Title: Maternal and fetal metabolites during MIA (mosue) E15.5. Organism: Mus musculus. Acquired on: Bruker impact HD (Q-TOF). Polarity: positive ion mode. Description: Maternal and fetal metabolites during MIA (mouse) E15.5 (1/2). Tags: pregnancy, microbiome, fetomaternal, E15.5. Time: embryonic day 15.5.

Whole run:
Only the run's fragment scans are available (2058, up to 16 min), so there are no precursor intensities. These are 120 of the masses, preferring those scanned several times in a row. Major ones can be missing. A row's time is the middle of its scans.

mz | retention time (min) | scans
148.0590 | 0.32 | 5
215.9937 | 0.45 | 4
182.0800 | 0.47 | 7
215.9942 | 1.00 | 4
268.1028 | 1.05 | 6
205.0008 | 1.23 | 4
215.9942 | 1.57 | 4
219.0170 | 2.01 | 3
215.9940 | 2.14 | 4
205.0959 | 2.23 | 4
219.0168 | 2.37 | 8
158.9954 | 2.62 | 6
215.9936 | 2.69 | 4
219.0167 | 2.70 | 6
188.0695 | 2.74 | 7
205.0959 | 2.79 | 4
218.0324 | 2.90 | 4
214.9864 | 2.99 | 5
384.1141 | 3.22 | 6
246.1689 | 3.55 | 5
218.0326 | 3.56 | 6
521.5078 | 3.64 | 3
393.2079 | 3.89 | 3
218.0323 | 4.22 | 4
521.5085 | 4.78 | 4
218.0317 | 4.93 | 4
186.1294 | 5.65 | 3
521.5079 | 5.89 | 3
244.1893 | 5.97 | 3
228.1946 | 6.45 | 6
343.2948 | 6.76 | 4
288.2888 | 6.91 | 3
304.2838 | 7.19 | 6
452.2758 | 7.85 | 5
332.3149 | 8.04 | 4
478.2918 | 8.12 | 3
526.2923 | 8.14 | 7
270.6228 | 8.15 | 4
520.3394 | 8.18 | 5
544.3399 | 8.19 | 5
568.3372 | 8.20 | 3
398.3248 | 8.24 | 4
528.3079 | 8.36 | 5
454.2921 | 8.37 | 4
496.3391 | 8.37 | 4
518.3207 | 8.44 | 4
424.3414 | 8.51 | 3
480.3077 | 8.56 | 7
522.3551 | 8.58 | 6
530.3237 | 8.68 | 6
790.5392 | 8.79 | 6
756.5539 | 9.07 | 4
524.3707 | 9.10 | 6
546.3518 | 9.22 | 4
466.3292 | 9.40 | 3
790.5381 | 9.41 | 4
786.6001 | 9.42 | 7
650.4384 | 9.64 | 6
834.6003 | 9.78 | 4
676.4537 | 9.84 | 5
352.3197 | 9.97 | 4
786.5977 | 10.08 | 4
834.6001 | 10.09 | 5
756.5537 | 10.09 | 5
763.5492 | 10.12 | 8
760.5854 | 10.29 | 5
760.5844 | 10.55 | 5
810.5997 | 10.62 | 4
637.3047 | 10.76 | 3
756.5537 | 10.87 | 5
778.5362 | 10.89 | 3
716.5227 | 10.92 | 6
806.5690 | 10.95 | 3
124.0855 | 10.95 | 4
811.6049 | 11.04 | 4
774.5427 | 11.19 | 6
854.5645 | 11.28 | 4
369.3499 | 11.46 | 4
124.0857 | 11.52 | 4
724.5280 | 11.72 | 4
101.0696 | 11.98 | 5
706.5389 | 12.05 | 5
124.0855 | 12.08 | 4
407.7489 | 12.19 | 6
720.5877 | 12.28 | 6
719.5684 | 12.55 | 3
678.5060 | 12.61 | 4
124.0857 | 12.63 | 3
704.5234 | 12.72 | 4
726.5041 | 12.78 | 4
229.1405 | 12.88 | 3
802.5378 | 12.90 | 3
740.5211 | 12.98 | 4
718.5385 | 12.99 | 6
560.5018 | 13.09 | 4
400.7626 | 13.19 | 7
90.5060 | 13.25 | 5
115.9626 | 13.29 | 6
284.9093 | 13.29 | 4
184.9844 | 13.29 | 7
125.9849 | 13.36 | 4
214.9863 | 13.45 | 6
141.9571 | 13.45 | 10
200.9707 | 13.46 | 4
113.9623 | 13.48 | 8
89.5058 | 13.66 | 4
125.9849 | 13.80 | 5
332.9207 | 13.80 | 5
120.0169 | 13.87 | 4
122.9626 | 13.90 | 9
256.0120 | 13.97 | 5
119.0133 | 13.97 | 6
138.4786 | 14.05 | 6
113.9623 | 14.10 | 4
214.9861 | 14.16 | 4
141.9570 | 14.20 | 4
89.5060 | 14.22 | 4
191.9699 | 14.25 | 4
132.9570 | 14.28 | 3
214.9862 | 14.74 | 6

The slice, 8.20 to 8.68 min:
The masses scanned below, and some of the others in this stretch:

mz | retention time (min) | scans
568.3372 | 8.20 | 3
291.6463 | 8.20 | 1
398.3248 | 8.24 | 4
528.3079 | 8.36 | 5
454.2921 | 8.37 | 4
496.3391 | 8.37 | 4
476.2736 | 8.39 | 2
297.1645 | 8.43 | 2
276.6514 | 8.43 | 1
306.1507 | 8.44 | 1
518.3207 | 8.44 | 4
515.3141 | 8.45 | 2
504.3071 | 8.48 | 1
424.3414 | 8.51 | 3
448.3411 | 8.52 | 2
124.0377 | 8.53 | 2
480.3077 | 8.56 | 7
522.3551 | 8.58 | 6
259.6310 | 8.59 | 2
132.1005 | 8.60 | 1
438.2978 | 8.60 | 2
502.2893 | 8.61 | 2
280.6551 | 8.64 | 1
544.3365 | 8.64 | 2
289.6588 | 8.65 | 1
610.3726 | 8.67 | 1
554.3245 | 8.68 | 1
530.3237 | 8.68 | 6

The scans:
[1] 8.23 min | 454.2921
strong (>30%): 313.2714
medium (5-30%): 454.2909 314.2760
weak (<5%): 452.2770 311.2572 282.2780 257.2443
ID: Lipid: LPE 16:0 (C21H44NO7P, [M+H]+).
Assigned peaks:
- 454.2909 C21H45NO7P+ precursor
- 313.2714 C19H37O3+
- 311.2572 C19H35O3+

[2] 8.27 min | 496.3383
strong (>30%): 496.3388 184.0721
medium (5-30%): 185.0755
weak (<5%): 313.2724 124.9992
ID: Ion formula C24H51NO7P+; adduct and structure open. Confidence 0.99. Likely class: Glycerophospholipids.
Assigned peaks:
- 496.3388 C24H51NO7P+ precursor
- 184.0721 C5H15NO4P+
- 124.9992 C2H6O4P+

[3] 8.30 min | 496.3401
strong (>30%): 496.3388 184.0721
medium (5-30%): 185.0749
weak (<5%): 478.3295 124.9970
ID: Ion formula C24H51NO7P+; adduct and structure open. Confidence 0.99. Likely class: Glycerophospholipids.
Assigned peaks:
- 496.3388 C24H51NO7P+ precursor
- 184.0721 C5H15NO4P+

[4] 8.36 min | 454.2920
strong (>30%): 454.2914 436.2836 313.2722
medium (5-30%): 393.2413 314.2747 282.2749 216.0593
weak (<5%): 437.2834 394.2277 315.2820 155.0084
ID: [M+H]+ of LPE 16:0, C21H44NO7P (rule-based lipid annotation).
Assigned peaks:
- 454.2914 C21H45NO7P+ precursor
- 313.2722 C19H37O3+

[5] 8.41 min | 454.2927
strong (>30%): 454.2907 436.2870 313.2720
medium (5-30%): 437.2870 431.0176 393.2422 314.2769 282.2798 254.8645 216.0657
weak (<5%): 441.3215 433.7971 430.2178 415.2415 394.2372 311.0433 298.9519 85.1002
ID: Lipid: LPE 16:0 (C21H44NO7P, [M+H]+).
Assigned peaks:
- 454.2907 C21H45NO7P+ precursor
- 313.2720 C19H37O3+
- 282.2798 C18H36NO+

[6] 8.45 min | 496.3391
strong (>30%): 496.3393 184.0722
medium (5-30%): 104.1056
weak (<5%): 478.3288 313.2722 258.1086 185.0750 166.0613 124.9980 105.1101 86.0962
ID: lysophosphatidylcholine; LPC 16:0; C24H50NO7P; [M+H]+. The spectrum gives chain length, not branching or attachment site.
Assigned peaks:
- 496.3393 C24H51NO7P+ precursor
- 478.3288 C24H49NO6P+
- 313.2722 C19H37O3+
- 184.0722 C5H15NO4P+
- 104.1056 C5H14NO+

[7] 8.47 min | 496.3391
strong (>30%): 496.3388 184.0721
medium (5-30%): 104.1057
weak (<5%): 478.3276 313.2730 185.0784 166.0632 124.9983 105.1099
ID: Lipid: LPC 16:0 (C24H50NO7P, [M+H]+).
Assigned peaks:
- 496.3388 C24H51NO7P+ precursor
- 478.3276 C24H49NO6P+
- 313.2730 C19H37O3+
- 184.0721 C5H15NO4P+
- 124.9983 C2H6O4P+
- 104.1057 C5H14NO+

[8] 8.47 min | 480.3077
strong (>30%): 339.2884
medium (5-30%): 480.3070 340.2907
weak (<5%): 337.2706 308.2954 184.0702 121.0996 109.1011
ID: Lipid: LPE 18:1 (C23H46NO7P, [M+H]+).
Assigned peaks:
- 480.3070 C23H47NO7P+ precursor
- 339.2884 C21H39O3+

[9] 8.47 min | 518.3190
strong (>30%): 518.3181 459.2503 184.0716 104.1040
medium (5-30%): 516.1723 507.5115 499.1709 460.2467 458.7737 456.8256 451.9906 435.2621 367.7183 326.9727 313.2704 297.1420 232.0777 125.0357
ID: Appears at about the same time as scan 6, and the two masses fit one molecule, C24H50NO7P, as [M+H]+ there and [M+Na]+ here. So this ion is probably C24H50NNaO7P+.

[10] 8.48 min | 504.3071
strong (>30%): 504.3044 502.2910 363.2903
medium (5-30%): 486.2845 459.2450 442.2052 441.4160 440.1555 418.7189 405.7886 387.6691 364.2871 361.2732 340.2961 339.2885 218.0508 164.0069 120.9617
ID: LPE 20:3, C25H46NO7P, [M+H]+; lysophosphatidylethanolamine by its class-specific fragments.
Assigned peaks:
- 504.3044 C25H47NO7P+ precursor
- 363.2903 C23H39O3+
- 361.2732 C23H37O3+
- 339.2885 C21H39O3+

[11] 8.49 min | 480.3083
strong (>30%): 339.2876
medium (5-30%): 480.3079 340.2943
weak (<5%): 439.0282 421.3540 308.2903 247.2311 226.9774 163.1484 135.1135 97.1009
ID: lysophosphatidylethanolamine; LPE 18:1; C23H46NO7P; [M+H]+. The chain is known only by its carbons and double bonds.
Assigned peaks:
- 480.3079 C23H47NO7P+ precursor
- 339.2876 C21H39O3+
- 97.1009 C7H13+

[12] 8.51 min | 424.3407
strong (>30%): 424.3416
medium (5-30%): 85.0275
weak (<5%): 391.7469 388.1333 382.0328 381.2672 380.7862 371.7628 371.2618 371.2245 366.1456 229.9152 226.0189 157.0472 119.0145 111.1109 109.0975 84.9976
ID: Best ion formula, uncertain: C25H46NO4+.

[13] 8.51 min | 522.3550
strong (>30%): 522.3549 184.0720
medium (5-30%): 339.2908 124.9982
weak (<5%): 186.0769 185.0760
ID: Ion formula C26H53NO7P+; adduct and structure open. Confidence 1.00. Likely class: Glycerophospholipids.
Assigned peaks:
- 522.3549 C26H53NO7P+ precursor
- 184.0720 C5H15NO4P+

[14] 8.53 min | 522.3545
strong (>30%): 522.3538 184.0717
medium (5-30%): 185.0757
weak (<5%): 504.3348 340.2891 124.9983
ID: Ion formula C26H53NO7P+; adduct and structure open. Confidence 0.98. Likely class: Glycerophospholipids. A better scan would help confirm this.
Assigned peaks:
- 522.3538 C26H53NO7P+ precursor
- 184.0717 C5H15NO4P+

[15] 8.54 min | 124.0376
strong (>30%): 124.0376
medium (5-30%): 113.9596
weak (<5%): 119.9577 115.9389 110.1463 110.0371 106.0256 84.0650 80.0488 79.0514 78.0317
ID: Mass differences fit H2O to 106.0256, CH2O2 to 78.0317. No confident formula. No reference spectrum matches.

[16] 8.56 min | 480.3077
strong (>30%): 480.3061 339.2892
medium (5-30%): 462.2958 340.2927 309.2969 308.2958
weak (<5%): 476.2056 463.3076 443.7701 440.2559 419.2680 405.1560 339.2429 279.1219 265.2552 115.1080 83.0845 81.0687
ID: LPE 18:1, C23H46NO7P, [M+H]+; lysophosphatidylethanolamine by its class-specific fragments.
Assigned peaks:
- 480.3061 C23H47NO7P+ precursor
- 462.2958 C23H45NO6P+
- 339.2892 C21H39O3+

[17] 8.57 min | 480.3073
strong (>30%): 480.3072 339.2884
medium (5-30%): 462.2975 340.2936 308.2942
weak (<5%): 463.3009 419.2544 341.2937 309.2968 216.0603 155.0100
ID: Lipid: LPE 18:1 (C23H46NO7P, [M+H]+).
Assigned peaks:
- 480.3072 C23H47NO7P+ precursor
- 462.2975 C23H45NO6P+
- 419.2544 C21H40O6P+
- 339.2884 C21H39O3+
- 308.2942 C20H38NO+

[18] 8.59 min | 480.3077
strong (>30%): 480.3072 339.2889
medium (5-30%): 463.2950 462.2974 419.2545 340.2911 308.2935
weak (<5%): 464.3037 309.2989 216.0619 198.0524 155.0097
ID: Level 3: LPE 18:1 | C23H46NO7P | [M+H]+.
Assigned peaks:
- 480.3072 C23H47NO7P+ precursor
- 462.2974 C23H45NO6P+
- 419.2545 C21H40O6P+
- 339.2889 C21H39O3+
- 308.2935 C20H38NO+
- 216.0619 C5H15NO6P+

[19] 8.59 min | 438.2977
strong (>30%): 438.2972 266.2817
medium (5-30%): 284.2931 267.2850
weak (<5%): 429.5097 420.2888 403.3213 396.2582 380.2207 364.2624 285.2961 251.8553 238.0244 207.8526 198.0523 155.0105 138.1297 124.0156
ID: Tentatively the lipid LPE O-16:1 (C21H44NO6P, [M+H]+). A better scan would help confirm this. Confidence 0.60.
Assigned peaks:
- 438.2972 C21H45NO6P+ precursor
- 284.2931 C18H38NO+
- 266.2817 C18H36N+
- 198.0523 C5H13NO5P+
- 155.0105 C3H8O5P+

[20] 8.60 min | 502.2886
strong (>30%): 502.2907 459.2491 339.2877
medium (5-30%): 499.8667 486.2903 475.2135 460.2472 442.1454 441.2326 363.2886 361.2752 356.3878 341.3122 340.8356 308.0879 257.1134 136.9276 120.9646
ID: Appears at about the same time as scan 8, and the two masses fit one molecule, C23H46NO7P, as [M+H]+ there and [M+Na]+ here. Tentatively the lipid LPE 18:1 (C23H46NO7P, [M+Na]+). Confidence 0.64.
Assigned peaks:
- 502.2907 C23H46NNaO7P+ precursor
- 459.2491 C21H41NaO7P+

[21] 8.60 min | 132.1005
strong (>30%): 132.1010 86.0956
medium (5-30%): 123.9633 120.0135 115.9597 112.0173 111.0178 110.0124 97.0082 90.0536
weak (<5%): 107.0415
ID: Mass differences fit C3H6 to 90.0536, CH2O2 to 86.0956. No confident formula. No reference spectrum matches.

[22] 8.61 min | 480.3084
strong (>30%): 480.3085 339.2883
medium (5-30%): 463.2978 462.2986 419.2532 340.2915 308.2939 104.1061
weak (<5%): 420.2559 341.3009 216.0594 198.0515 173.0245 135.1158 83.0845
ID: lysophosphatidylethanolamine; LPE 18:1; C23H46NO7P; [M+H]+.
Assigned peaks:
- 480.3085 C23H47NO7P+ precursor
- 462.2986 C23H45NO6P+
- 419.2532 C21H40O6P+
- 339.2883 C21H39O3+
- 308.2939 C20H38NO+

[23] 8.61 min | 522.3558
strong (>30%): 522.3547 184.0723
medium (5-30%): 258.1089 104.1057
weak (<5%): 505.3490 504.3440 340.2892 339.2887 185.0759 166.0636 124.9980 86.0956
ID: Fragments are those of a lysophosphatidylcholine. Mass fits LPC 18:1, C26H52NO7P, as [M+H]+.
Assigned peaks:
- 522.3547 C26H53NO7P+ precursor
- 504.3440 C26H51NO6P+
- 339.2887 C21H39O3+
- 258.1089 C8H21NO6P+
- 184.0723 C5H15NO4P+
- 104.1057 C5H14NO+

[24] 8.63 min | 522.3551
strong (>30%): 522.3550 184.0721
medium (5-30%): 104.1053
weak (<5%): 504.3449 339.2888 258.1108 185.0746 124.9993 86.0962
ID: Level 3: LPC 18:1 | C26H52NO7P | [M+H]+.
Assigned peaks:
- 522.3550 C26H53NO7P+ precursor
- 504.3449 C26H51NO6P+
- 339.2888 C21H39O3+
- 184.0721 C5H15NO4P+
- 124.9993 C2H6O4P+

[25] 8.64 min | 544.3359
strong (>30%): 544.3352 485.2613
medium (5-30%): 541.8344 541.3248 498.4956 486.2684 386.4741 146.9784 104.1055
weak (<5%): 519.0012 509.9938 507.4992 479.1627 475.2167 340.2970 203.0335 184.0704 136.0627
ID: Appears at about the same time as scan 23, and together they fit one molecule, C26H52NO7P, as [M+H]+ there and [M+Na]+ here. That would make the ion C26H52NNaO7P+.
Assigned peaks:
- 544.3352 C26H52NNaO7P+ precursor
- 485.2613 C23H43NaO7P+
- 104.1055 C5H14NO+

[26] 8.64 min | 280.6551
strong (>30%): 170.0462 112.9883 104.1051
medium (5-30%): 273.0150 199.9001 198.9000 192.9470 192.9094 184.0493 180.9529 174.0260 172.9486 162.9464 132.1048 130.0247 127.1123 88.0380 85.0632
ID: No confident formula. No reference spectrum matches.

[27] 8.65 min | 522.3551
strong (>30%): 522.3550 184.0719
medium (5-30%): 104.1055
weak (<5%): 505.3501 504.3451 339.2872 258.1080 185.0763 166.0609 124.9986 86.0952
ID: lysophosphatidylcholine; LPC 18:1; C26H52NO7P; [M+H]+.
Assigned peaks:
- 522.3550 C26H53NO7P+ precursor
- 504.3451 C26H51NO6P+
- 339.2872 C21H39O3+
- 258.1080 C8H21NO6P+
- 184.0719 C5H15NO4P+
- 124.9986 C2H6O4P+
- 104.1055 C5H14NO+

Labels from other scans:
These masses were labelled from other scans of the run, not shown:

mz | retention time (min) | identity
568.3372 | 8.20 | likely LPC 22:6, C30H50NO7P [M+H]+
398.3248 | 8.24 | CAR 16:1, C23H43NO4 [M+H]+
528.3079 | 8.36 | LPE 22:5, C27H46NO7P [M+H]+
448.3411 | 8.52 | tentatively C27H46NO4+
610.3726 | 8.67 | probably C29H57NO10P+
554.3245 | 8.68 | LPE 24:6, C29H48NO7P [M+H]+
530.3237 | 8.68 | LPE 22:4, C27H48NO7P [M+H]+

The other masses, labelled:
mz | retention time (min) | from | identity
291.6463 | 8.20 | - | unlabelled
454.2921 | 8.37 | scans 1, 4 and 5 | LPE 16:0, C21H44NO7P [M+H]+
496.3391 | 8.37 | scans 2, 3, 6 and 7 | LPC 16:0, C24H50NO7P [M+H]+
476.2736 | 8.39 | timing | probably [M+Na]+ of the molecule that gives 454.2921 (LPE 16:0)
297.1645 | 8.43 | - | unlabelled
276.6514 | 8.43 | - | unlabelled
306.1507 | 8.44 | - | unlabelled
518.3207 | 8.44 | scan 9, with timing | probably [M+Na]+ of the molecule that gives 496.3391 (LPC 16:0)
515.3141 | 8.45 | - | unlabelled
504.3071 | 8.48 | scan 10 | LPE 20:3, C25H46NO7P [M+H]+
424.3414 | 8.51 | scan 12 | tentatively C25H46NO4+
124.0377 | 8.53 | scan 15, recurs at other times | unlabelled (perhaps background, or a peak's tail)
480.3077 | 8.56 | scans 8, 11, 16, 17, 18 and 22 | LPE 18:1, C23H46NO7P [M+H]+
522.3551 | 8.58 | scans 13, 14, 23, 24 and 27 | LPC 18:1, C26H52NO7P [M+H]+
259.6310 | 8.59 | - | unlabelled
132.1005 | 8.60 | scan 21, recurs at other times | unlabelled (perhaps background, or a peak's tail)
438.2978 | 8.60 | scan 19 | tentatively LPE O-16:1, C21H44NO6P [M+H]+
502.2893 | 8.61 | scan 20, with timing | probably [M+Na]+ of the molecule that gives 480.3077 (LPE 18:1)
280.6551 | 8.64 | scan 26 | unlabelled
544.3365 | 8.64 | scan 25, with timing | probably [M+Na]+ of the molecule that gives 522.3551 (LPC 18:1)
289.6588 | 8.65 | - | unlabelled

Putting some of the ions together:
- At 8.37 min, 2 masses probably come from one molecule, LPE 16:0 (C21H44NO7P): 454.2921 [M+H]+ and 476.2736 [M+Na]+.
- At 8.37 min, 2 masses probably come from one molecule, LPC 16:0 (C24H50NO7P): 496.3391 [M+H]+ and 518.3207 [M+Na]+.
- At 8.56 min, 2 masses probably come from one molecule, LPE 18:1 (C23H46NO7P): 480.3077 [M+H]+ and 502.2893 [M+Na]+.
- At 8.58 min, 2 masses probably come from one molecule, LPC 18:1 (C26H52NO7P): 522.3551 [M+H]+ and 544.3365 [M+Na]+.